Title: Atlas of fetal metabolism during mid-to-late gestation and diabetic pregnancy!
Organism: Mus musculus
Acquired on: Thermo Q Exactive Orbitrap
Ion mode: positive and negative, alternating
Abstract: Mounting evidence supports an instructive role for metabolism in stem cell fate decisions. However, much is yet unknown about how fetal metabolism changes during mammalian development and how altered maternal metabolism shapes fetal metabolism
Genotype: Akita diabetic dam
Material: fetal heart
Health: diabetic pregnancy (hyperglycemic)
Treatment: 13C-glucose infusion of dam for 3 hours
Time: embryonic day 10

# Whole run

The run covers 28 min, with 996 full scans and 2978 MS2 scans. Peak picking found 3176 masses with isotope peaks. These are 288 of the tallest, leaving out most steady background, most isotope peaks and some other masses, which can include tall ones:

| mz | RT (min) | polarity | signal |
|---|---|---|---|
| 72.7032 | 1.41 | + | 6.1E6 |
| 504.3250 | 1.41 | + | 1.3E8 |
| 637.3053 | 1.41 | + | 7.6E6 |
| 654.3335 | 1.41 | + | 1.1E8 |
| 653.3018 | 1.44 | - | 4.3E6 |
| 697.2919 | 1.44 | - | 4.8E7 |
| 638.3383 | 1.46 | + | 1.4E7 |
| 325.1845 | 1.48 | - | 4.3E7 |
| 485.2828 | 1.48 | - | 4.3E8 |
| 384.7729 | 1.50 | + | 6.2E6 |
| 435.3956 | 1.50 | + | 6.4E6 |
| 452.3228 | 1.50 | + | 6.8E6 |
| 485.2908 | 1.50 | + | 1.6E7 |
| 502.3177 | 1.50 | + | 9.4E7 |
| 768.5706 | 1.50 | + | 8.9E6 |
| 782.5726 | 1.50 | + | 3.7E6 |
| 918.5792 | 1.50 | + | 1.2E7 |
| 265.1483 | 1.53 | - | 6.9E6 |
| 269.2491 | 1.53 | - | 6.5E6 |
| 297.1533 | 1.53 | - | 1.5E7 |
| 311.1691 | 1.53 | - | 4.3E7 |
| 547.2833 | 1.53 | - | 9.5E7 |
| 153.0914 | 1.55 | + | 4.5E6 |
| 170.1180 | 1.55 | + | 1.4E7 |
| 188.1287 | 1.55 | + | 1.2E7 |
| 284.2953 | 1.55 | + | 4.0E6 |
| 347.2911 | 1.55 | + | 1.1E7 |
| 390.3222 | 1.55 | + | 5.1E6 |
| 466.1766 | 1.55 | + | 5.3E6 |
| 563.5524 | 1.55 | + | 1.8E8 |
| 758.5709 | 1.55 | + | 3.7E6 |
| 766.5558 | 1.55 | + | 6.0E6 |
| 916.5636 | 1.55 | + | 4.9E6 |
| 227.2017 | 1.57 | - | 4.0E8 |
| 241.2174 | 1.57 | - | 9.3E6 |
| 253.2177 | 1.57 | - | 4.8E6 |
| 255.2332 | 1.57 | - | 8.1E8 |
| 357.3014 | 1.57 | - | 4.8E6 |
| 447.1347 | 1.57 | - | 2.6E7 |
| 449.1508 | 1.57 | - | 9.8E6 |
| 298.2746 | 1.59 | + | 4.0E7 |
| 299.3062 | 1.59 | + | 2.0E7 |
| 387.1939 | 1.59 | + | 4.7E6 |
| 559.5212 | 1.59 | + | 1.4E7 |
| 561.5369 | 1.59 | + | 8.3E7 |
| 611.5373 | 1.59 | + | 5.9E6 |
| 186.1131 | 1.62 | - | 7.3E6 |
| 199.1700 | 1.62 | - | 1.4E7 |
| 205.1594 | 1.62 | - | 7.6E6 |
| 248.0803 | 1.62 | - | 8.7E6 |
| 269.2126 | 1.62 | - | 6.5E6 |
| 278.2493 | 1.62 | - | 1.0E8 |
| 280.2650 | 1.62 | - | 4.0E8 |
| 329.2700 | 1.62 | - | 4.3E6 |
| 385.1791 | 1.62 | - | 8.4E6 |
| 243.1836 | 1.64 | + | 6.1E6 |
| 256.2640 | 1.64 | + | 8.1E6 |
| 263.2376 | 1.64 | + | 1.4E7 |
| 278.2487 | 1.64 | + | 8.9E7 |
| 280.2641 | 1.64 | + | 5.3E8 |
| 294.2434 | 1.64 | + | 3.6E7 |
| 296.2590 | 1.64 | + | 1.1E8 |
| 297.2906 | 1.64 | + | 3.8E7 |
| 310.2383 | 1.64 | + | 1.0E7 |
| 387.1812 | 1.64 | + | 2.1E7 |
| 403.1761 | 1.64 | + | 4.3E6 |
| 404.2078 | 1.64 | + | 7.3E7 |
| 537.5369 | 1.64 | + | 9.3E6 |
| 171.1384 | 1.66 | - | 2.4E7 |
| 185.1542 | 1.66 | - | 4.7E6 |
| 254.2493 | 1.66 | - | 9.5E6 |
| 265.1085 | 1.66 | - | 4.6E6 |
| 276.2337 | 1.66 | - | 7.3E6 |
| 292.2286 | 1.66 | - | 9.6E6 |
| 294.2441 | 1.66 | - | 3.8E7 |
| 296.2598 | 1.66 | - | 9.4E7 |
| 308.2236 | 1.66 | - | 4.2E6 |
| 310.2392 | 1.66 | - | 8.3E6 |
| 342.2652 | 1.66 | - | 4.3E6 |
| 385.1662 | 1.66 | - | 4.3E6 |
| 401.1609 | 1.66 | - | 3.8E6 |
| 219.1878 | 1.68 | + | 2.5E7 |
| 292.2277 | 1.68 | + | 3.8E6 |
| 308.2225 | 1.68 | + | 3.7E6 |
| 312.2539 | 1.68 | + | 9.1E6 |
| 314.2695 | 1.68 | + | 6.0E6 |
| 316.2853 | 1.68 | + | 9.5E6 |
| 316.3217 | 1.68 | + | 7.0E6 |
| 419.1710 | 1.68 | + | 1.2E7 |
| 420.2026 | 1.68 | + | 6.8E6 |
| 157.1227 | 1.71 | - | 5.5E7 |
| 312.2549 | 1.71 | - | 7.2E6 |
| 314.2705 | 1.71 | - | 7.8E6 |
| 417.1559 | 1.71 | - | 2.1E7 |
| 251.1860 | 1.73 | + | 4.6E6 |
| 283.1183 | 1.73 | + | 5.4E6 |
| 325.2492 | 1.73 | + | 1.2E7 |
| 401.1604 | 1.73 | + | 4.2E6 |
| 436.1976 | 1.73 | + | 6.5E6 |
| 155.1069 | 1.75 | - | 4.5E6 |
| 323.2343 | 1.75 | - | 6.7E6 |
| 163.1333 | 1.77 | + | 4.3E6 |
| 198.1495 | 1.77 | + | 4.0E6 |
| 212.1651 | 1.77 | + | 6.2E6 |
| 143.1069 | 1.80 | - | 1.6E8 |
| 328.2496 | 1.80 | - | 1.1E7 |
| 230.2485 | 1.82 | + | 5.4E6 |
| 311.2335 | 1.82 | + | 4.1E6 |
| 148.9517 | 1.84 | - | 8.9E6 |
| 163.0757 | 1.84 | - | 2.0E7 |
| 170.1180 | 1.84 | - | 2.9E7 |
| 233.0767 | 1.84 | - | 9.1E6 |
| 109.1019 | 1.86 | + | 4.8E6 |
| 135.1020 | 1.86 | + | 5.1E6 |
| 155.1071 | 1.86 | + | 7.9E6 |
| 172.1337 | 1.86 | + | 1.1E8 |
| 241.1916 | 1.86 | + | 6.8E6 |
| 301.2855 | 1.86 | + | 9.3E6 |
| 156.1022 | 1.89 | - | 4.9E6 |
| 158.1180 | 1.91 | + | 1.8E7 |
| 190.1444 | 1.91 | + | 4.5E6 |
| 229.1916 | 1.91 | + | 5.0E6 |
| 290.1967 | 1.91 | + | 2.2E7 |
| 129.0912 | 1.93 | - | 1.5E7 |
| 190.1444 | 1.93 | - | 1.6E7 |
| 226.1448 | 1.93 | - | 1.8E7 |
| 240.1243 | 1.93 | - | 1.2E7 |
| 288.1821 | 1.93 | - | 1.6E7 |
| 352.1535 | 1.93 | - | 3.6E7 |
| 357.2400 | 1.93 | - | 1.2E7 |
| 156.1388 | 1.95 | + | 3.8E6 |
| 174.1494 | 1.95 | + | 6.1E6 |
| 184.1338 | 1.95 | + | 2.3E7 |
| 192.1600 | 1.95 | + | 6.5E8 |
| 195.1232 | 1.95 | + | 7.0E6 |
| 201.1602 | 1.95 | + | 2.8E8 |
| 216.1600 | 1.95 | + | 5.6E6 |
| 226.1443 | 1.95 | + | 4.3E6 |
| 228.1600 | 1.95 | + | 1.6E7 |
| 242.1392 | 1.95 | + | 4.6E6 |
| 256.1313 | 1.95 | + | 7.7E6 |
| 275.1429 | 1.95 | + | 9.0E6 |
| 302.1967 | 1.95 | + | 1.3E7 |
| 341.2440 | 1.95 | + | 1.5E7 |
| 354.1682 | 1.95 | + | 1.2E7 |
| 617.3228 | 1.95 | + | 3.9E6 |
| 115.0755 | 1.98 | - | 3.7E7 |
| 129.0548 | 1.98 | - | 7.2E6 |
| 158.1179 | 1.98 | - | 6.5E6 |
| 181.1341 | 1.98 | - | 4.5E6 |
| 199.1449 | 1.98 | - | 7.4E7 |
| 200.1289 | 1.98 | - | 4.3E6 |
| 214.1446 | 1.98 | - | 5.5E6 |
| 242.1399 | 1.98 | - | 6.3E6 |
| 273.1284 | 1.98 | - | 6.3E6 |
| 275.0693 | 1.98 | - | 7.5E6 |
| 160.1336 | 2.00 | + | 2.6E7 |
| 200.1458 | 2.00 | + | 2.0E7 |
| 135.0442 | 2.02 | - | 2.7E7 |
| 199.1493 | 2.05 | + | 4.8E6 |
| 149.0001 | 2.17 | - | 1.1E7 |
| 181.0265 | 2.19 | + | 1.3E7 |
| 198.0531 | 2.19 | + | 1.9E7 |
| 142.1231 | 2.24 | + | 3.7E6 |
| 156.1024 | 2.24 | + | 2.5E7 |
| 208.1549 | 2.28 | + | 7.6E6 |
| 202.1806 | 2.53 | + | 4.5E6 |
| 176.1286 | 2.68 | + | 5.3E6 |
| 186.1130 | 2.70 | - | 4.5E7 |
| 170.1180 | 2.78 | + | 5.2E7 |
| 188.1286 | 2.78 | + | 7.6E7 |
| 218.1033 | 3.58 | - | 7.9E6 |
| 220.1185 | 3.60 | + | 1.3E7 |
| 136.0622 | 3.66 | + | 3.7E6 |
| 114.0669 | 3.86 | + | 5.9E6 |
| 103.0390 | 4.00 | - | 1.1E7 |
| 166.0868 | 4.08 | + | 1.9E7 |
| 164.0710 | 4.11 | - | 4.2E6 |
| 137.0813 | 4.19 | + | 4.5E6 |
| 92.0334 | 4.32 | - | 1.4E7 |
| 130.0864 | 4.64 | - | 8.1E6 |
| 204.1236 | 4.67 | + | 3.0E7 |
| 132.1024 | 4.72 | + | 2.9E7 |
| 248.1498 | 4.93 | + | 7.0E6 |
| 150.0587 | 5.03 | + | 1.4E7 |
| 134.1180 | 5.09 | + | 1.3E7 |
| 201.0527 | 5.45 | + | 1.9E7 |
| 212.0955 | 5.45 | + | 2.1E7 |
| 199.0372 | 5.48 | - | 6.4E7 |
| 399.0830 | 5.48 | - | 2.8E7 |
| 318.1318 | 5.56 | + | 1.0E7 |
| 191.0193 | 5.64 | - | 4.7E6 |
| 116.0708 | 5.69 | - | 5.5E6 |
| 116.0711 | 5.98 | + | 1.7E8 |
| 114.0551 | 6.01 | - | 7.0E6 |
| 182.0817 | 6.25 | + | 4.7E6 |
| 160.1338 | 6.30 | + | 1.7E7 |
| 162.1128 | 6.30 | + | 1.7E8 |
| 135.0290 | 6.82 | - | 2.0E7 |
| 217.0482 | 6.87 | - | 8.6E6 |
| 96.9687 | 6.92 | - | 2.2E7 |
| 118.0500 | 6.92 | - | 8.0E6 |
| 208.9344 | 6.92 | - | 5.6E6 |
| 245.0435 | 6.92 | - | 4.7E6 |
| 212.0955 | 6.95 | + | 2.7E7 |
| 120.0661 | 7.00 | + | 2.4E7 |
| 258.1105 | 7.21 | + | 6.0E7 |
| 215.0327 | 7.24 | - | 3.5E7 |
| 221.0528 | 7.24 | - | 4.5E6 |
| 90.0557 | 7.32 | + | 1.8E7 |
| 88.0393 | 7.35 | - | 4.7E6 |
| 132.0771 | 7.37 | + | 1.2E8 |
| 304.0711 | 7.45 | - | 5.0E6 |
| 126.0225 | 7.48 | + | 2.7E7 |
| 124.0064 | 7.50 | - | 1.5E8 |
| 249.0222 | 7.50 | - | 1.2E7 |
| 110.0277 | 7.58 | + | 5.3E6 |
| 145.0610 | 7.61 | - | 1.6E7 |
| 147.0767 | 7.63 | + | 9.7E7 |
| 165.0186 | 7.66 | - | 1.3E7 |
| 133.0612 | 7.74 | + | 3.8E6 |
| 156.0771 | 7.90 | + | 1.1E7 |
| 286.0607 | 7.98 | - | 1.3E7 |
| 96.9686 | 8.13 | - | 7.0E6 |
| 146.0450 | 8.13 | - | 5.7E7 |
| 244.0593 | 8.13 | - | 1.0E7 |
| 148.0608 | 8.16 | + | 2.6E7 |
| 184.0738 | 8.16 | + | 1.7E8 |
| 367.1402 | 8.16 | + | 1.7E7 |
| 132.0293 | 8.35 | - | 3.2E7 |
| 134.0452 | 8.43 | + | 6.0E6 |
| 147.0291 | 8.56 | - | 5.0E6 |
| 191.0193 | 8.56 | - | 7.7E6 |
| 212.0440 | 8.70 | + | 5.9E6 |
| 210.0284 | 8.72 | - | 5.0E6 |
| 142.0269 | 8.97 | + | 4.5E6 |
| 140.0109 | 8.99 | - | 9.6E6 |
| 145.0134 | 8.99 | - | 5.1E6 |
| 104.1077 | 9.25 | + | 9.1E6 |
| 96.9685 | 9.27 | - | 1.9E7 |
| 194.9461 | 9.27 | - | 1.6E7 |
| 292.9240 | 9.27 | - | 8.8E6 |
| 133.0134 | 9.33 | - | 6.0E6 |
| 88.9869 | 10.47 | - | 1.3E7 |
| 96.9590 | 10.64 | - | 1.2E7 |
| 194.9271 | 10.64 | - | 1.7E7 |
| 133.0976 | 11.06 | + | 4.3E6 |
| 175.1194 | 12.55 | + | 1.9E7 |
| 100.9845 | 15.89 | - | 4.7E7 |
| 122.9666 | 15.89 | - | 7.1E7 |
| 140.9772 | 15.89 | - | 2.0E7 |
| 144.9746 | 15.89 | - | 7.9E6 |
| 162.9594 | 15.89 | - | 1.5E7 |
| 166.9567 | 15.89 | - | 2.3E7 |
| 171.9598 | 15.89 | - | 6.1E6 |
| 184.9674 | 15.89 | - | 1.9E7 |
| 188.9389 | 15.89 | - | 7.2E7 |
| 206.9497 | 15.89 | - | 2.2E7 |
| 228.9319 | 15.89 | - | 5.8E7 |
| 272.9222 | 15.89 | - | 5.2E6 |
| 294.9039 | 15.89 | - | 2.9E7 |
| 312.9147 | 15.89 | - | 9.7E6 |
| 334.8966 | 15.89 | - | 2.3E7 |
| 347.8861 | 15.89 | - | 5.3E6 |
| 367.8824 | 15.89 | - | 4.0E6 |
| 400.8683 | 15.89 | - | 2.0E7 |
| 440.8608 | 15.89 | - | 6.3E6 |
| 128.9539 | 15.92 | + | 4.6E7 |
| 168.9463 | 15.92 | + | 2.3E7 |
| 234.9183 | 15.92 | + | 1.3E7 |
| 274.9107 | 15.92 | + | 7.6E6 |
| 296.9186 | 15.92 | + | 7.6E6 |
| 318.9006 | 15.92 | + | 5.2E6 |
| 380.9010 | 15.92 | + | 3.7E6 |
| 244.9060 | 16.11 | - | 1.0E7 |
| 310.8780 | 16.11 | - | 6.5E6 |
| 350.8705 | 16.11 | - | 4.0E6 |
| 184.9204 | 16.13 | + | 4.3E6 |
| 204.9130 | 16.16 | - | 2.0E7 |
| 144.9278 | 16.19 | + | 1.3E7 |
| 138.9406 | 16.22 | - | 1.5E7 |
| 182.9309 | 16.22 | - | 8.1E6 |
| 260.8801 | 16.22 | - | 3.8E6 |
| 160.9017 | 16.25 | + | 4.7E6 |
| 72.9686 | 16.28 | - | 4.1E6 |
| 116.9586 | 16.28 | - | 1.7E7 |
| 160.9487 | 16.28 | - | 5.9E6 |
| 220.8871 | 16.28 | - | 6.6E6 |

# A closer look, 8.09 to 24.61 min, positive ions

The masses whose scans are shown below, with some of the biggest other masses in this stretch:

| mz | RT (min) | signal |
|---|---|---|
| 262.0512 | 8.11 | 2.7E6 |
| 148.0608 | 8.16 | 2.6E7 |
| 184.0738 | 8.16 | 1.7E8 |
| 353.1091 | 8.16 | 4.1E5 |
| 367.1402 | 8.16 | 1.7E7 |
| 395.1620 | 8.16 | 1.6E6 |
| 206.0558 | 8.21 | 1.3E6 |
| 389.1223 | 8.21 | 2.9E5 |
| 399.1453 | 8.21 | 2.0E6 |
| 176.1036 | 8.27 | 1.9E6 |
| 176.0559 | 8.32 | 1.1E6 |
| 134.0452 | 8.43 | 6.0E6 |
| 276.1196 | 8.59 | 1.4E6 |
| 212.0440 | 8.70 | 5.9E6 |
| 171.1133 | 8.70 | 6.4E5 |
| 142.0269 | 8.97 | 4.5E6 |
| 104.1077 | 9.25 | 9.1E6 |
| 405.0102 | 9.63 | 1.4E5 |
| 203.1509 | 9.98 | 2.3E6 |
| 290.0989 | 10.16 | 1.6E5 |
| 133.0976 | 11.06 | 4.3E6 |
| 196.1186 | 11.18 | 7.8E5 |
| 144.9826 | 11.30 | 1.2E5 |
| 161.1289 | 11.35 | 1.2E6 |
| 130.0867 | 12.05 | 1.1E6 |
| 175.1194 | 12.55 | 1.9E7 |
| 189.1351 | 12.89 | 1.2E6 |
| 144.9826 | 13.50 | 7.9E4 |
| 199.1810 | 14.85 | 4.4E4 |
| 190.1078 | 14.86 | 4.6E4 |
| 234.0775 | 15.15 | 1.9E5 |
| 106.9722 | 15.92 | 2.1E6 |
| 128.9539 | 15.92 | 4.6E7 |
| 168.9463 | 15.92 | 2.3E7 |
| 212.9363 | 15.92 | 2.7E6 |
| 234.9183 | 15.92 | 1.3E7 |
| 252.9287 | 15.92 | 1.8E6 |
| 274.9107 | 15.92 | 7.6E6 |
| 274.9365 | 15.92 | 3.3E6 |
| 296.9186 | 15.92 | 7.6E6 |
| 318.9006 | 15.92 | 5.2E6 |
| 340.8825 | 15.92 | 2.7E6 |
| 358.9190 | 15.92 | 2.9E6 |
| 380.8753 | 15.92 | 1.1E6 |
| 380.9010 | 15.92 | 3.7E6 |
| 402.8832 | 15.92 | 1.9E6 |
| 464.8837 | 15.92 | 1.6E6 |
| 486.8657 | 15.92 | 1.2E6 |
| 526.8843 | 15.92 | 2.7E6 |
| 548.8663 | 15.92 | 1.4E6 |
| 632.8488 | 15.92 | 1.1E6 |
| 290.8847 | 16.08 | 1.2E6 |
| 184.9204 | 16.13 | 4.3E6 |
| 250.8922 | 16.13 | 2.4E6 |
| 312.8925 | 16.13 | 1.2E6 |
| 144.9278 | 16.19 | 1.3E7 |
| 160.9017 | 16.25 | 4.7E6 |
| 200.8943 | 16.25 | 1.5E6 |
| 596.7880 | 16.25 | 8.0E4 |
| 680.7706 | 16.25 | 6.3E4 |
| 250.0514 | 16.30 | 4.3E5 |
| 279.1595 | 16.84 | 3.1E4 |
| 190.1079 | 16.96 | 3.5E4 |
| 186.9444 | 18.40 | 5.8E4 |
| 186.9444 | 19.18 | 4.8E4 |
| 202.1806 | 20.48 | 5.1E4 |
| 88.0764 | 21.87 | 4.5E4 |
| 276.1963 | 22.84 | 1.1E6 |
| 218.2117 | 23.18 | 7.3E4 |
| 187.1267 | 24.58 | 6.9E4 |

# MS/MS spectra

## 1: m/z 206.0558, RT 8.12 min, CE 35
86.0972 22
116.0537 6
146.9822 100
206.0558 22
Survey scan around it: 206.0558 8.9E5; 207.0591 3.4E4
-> [M+Na]+ of C5H14NO4P, probably Phosphocholine, C[N+](C)(C)CCOP(=O)([O-])O. Likely class: Organic phosphoric acids and derivatives.
Chance of each structure for C5H14NO4P [M+Na]+:
- 89% Phosphocholine, C[N+](C)(C)CCOP(=O)([O-])O
- 11% none of these
Annotated peaks:
- 206.0558 precursor
- 146.9822 C2H5NaO4P+ loss of C3H9N
- 86.0972 C5H12N+

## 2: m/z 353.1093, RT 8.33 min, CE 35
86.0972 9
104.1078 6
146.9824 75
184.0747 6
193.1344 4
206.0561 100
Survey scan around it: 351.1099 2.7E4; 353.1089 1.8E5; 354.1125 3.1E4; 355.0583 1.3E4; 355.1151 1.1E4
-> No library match. Formula: undetermined. Fragments with one fitting formula: 104.1078 C5H14NO+, 86.0972 C5H12N+.

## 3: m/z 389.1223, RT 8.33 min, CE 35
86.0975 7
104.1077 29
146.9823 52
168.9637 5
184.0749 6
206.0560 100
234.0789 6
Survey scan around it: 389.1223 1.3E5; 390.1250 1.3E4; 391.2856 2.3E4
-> This mass peaks at the same time as that of scan 1, and the two masses fit one molecule, C5H14NO4P, as [M+Na]+ there and [2M+Na]+ here. [2M+Na]+ of C5H14NO4P, probably Phosphocholine, C[N+](C)(C)CCOP(=O)([O-])O. This ion alone may not settle the call.
Annotated peaks:
- 206.0560 C5H14NNaO4P+
- 104.1077 C5H14NO+ choline
- 86.0975 C5H12N+

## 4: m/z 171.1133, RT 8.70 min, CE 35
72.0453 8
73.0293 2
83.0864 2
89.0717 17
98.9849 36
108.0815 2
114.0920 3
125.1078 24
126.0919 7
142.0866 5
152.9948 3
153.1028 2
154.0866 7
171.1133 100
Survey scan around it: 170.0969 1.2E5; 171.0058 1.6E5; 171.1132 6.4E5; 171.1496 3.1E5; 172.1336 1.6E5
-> The ion is C8H15N2O2+.
Chance of each structure for C8H14N2O2 [M+H]+:
- 10% 1,5-diazecane-2,6-dione, O=C1CCCCNC(=O)CCN1
- 90% none of these
Annotated peaks:
- 171.1133 precursor
- 154.0866 C8H12NO2+ loss of NH3
- 153.1028 C8H13N2O+ loss of H2O
- 142.0866 C7H12NO2+ loss of CH3N
- 126.0919 C7H12NO+ loss of CH3NO
- 125.1078 C7H13N2+ loss of CH2O2
- 114.0920 C6H12NO+ loss of C2H3NO
- 108.0815 C7H10N+ loss of CH5NO2
- 89.0717 C3H9N2O+ loss of C5H6O
- 83.0864 C6H11+ loss of C2H4N2O2
- 73.0293 C3H5O2+ loss of C5H10N2
- 72.0453 C3H6NO+ loss of C5H9NO

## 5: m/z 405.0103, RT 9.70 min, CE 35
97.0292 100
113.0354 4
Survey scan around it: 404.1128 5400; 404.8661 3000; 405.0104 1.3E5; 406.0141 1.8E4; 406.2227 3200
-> Tentatively Uridine 5'-diphosphate, O=c1ccn(C2OC(COP(=O)(O)OP(=O)(O)O)C(O)C2O)c(=O)[nH]1 (C9H14N2O12P2, [M+H]+). Likely class: Pyrimidine nucleotides.
Chance of each structure for C9H14N2O12P2 [M+H]+:
- 60% Uridine 5'-diphosphate, O=c1ccn(C2OC(COP(=O)(O)OP(=O)(O)O)C(O)C2O)c(=O)[nH]1
- 40% none of these
Annotated peaks:
- 113.0354 C4H5N2O2+
- 97.0292 C5H5O2+

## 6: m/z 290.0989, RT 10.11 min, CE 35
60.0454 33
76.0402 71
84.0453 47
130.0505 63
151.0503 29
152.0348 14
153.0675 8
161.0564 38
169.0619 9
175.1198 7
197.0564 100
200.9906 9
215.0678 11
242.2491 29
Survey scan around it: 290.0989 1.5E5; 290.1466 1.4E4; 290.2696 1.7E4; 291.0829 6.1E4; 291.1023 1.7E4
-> The ion is C10H16N3O7+. Likely class: Carboxylic acids and derivatives.
Chance of each structure for C10H15N3O7 [M+H]+:
- 19% NC(CCC(=O)NC(C=O)C(=O)NCC(=O)O)C(=O)O (in silico)
- 81% none of these
Annotated peaks:
- 215.0678 C8H11N2O5+ loss of C2H5NO2
- 197.0564 C8H9N2O4+ loss of C2H7NO3
- 169.0619 C7H9N2O3+
- 161.0564 C5H9N2O4+
- 153.0675 C7H9N2O2+
- 152.0348 C7H6NO3+
- 151.0503 C7H7N2O2+
- 130.0505 C5H8NO3+
- 84.0453 C4H6NO+
- 76.0402 C2H6NO2+
- 60.0454 C2H6NO+

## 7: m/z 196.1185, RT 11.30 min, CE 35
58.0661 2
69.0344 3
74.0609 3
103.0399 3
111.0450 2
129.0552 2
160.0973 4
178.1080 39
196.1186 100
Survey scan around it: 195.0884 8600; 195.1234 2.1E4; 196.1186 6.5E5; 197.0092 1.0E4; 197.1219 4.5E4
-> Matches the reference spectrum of meglumine. Formula C7H17NO5, ion [M+H]+, structure CNCC(O)C(O)C(O)C(O)CO. Belongs to Organic oxygen compounds > Organooxygen compounds.
Annotated peaks:
- 196.1186 precursor
- 178.1080 C7H16NO4+ loss of H2O
- 160.0973 C7H14NO3+ loss of 2 H2O
- 129.0552 C6H9O3+
- 111.0450 C6H7O2+
- 103.0399 C4H7O3+
- 74.0609 C3H8NO+
- 69.0344 C4H5O+
- 58.0661 C3H8N+

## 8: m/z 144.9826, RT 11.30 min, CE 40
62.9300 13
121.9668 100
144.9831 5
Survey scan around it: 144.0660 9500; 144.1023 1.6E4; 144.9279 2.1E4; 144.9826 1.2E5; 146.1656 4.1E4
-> Reads as inorganic or metal-containing ion. This scan alone may not settle the call.

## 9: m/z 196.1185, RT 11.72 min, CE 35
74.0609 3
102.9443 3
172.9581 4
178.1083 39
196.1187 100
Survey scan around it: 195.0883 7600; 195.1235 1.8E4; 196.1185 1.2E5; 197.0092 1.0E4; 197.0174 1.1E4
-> Tentatively meglumine, CNCC(O)C(O)C(O)C(O)CO (C7H17NO5, [M+H]+).
Chance of each structure for C7H17NO5 [M+H]+:
- 66% meglumine, CNCC(O)C(O)C(O)C(O)CO
- 34% none of these
Annotated peaks:
- 196.1187 precursor
- 178.1083 C7H16NO4+ loss of H2O
- 74.0609 C3H8NO+

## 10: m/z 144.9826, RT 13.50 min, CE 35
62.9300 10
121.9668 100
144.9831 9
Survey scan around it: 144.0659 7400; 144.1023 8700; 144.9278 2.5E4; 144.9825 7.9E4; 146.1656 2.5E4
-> Reads as inorganic or metal-containing ion. This scan alone may not settle the call.

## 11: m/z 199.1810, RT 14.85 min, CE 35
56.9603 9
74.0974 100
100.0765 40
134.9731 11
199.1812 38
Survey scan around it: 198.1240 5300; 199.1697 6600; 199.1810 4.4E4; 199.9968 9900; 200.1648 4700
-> C11H23N2O+; most likely C11H22N2O as [M+H]+. No structure assigned. Likely class: Organic carbonic acids and derivatives.
Chance of each structure for C11H22N2O [M+H]+:
- 43% 3-cyclohexyl-1,1-diethylurea, CCN(CC)C(=O)NC1CCCCC1
- 57% none of these
Annotated peaks:
- 199.1812 precursor
- 100.0765 C5H10NO+ loss of C6H13N
- 74.0974 C4H12N+

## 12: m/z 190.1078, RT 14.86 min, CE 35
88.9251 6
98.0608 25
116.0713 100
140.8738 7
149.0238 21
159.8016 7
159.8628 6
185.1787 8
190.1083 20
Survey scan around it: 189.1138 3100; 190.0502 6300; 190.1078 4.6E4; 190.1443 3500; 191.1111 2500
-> The ion is C8H16NO4+. Likely class: Carboxylic acids and derivatives. This scan alone may not settle the call.
Annotated peaks:
- 190.1083 precursor
- 116.0713 C5H10NO2+ loss of C3H6O2
- 98.0608 C5H8NO+ loss of C3H8O3

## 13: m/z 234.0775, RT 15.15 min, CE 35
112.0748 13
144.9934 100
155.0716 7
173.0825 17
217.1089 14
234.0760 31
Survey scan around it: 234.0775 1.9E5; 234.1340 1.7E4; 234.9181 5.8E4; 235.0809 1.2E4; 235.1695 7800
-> Tentatively C[N+](C)(CCO)CCCS(=O)(=O)[O-] (C7H17NO4S, [M+Na]+). Likely class: Organic sulfonic acids and derivatives.
Chance of each structure for C7H17NO4S [M+Na]+:
- 59% C[N+](C)(CCO)CCCS(=O)(=O)[O-]
- 41% none of these
Annotated peaks:
- 234.0760 precursor
- 144.9934 C3H6NaO3S+ loss of C4H11NO
- 112.0748 C4H11NNaO+

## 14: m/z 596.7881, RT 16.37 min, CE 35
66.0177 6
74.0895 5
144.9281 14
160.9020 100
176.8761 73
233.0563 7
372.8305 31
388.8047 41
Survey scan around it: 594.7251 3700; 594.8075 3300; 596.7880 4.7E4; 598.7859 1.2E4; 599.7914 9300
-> Reads as inorganic or metal-containing ion.

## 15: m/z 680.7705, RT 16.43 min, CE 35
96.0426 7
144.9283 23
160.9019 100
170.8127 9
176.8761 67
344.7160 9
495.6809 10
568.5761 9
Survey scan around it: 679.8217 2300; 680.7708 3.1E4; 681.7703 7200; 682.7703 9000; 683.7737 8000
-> Reads as inorganic or metal-containing ion.

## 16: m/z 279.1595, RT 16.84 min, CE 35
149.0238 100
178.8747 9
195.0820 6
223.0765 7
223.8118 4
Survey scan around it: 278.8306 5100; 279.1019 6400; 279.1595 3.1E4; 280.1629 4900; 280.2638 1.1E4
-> The ion is C16H23O4+. Likely class: Benzene and substituted derivatives.
Chance of each structure for C16H22O4 [M+H]+:
- 29% Diisobutyl phthalate, CC(C)COC(=O)c1ccccc1C(=O)OCC(C)C
- 4% Dibutyl phthalate, CCCCOC(=O)c1ccccc1C(=O)OCCCC
- 67% none of these
Annotated peaks:
- 195.0820 C14H11O+
- 149.0238 C8H5O3+

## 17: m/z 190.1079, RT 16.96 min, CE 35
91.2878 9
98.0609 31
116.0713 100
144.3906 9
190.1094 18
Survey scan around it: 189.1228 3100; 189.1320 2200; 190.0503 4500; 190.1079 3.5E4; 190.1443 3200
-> The ion is C8H16NO4+. Likely class: Carboxylic acids and derivatives.
Annotated peaks:
- 190.1094 precursor
- 116.0713 C5H10NO2+ loss of C3H6O2
- 98.0609 C5H8NO+ loss of C3H8O3

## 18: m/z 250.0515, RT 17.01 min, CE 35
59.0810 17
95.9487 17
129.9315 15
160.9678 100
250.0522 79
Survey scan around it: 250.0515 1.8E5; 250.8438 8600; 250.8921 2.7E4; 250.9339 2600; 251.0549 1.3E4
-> The ion is C7H17KNO4S+. This ion alone may not settle the call.
Annotated peaks:
- 250.0522 precursor
- 160.9678 C3H6KO3S+ loss of C4H11NO

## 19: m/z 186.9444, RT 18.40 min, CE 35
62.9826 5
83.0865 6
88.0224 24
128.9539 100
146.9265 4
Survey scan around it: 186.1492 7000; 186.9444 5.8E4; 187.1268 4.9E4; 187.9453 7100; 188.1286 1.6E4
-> Reads as inorganic or metal-containing ion. The spectrum may be mixed.

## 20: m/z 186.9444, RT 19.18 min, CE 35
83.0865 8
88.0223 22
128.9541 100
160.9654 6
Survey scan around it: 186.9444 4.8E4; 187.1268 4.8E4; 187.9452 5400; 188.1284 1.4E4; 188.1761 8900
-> Reads as inorganic or metal-containing ion. The spectrum may be mixed.

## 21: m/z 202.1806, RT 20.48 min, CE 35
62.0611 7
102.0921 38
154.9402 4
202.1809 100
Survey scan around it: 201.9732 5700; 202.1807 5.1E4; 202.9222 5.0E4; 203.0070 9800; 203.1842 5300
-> The ion is C11H24NO2+.
Chance of each structure for C11H23NO2 [M+H]+:
- 24% 4-Hydroxy-1-(2-hydroxyethyl)-2,2,6,6-tetramethylpiperidine, CC1(C)CC(O)CC(C)(C)N1CCO
- 76% none of these
Annotated peaks:
- 202.1809 precursor
- 102.0921 C5H12NO+
- 62.0611 C2H8NO+

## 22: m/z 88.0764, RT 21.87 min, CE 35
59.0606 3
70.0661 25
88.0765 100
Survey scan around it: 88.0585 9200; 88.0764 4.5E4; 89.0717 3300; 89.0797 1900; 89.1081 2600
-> C4H10NO+; most likely C4H9NO as [M+H]+. No structure assigned.
Annotated peaks:
- 88.0765 precursor
- 70.0661 C4H8N+ loss of H2O

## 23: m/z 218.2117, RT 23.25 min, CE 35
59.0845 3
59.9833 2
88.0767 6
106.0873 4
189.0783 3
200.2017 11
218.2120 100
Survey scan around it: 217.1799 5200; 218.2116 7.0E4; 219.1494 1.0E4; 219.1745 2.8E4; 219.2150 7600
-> The ion is C12H28NO2+.
Annotated peaks:
- 218.2120 precursor
- 200.2017 C12H26NO+ loss of H2O

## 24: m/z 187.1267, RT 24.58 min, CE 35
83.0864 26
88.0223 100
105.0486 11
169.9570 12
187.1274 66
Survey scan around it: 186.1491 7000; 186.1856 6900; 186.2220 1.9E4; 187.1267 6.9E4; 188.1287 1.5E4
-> The ion is C9H19N2S+.
Chance of each structure for C9H18N2S [M+H]+:
- 9% CSCC(N)=NC1CCCCC1 (in silico)
- 4% 3-butyl-2,3,6,7-tetrahydro-1,4-thiazepin-5-amine, CCCCC1CSCCC(N)=N1
- 4% 3-cyclohexyl-1,1-dimethylthiourea, CN(C)C(=S)NC1CCCCC1
- 4% 1-cyclohexyl-3-ethylthiourea, CCNC(=S)NC1CCCCC1
- 79% none of these
Annotated peaks:
- 187.1274 precursor
- 105.0486 C3H9N2S+ loss of C6H10
- 88.0223 C3H6NS+ loss of C6H13N
- 83.0864 C6H11+

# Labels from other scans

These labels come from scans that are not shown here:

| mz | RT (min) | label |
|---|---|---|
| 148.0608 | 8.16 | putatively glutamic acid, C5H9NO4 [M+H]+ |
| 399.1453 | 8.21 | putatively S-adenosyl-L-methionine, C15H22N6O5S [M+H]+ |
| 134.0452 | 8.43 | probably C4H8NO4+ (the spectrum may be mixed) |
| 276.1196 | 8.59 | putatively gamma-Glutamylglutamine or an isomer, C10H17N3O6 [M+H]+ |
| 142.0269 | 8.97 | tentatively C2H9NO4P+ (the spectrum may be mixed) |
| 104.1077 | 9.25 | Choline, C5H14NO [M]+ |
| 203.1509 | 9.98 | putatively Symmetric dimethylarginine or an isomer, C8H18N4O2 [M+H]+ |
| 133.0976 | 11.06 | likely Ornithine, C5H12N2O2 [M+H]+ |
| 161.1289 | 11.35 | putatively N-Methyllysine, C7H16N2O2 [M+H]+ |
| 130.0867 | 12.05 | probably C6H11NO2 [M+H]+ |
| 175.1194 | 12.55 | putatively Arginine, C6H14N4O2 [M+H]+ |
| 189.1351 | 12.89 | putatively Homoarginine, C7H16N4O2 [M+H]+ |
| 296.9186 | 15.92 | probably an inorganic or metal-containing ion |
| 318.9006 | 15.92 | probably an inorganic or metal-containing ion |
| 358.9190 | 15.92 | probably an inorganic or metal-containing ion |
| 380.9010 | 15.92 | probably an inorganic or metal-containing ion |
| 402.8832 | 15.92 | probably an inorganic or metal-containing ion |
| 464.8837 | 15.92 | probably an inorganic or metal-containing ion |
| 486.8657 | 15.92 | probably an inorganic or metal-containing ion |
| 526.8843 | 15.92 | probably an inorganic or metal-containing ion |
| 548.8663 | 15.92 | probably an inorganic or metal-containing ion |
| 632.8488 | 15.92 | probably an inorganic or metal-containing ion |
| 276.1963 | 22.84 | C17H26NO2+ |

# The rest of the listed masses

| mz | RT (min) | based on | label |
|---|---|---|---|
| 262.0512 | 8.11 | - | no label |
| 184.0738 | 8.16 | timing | probably [M+H]+ of the molecule that gives 206.0558 (likely Phosphocholine) |
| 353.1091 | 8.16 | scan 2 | no label |
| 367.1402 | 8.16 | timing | probably [2M+H]+ of the molecule that gives 206.0558 (likely Phosphocholine) |
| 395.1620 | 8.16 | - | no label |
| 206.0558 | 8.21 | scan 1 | likely Phosphocholine, C5H14NO4P [M+Na]+ |
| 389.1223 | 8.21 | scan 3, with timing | probably [2M+Na]+ of the molecule that gives 206.0558 (likely Phosphocholine) |
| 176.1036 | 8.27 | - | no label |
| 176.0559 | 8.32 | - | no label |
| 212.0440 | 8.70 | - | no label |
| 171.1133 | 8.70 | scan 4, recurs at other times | C8H15N2O2+ (perhaps background, or a peak's tail) |
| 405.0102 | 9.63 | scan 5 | tentatively Uridine 5'-diphosphate, C9H14N2O12P2 [M+H]+ |
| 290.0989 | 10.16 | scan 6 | C10H16N3O7+ |
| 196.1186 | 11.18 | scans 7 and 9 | putatively meglumine, C7H17NO5 [M+H]+ |
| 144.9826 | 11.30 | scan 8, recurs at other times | probably an inorganic or metal-containing ion (perhaps background, or a peak's tail) |
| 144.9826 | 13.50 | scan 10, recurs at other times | probably an inorganic or metal-containing ion (perhaps background, or a peak's tail) |
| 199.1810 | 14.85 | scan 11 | probably C11H22N2O [M+H]+ |
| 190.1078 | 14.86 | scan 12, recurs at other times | probably C8H16NO4+ (perhaps background, or a peak's tail) |
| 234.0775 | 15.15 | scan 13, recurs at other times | tentatively C[N+](C)(CCO)CCCS(=O)(=O)[O-], C7H17NO4S [M+Na]+, usually a lab contaminant (perhaps background, or a peak's tail) |
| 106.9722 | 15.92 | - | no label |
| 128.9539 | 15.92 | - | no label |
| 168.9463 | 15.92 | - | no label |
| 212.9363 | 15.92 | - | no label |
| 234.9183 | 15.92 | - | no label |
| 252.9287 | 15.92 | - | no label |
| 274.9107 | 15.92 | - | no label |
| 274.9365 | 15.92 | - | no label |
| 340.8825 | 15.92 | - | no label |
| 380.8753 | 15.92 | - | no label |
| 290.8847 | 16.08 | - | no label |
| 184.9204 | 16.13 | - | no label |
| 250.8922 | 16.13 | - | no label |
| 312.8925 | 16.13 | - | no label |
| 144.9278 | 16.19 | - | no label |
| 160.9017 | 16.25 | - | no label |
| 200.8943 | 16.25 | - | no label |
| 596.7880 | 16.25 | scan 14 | probably an inorganic or metal-containing ion |
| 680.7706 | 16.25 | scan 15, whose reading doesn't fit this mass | no label |
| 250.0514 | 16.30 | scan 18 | probably C7H17KNO4S+ |
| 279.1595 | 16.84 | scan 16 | C16H23O4+ |
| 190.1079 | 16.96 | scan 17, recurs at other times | C8H16NO4+ (perhaps background, or a peak's tail) |
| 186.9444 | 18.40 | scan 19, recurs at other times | probably an inorganic or metal-containing ion (perhaps background, or a peak's tail) |
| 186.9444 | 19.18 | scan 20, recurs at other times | probably an inorganic or metal-containing ion (perhaps background, or a peak's tail) |
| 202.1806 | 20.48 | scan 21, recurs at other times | C11H24NO2+ (perhaps background, or a peak's tail) |
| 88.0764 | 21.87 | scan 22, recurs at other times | probably C4H9NO [M+H]+ (perhaps background, or a peak's tail) |
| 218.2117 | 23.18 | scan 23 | C12H28NO2+ |
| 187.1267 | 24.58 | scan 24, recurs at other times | C9H19N2S+ (perhaps background, or a peak's tail) |

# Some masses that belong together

- At 8.21 min, 4 masses probably come from one molecule, likely Phosphocholine (C5H14NO4P): 206.0558 [M+Na]+, 184.0738 [M+H]+, 367.1402 [2M+H]+ and 389.1223 [2M+Na]+.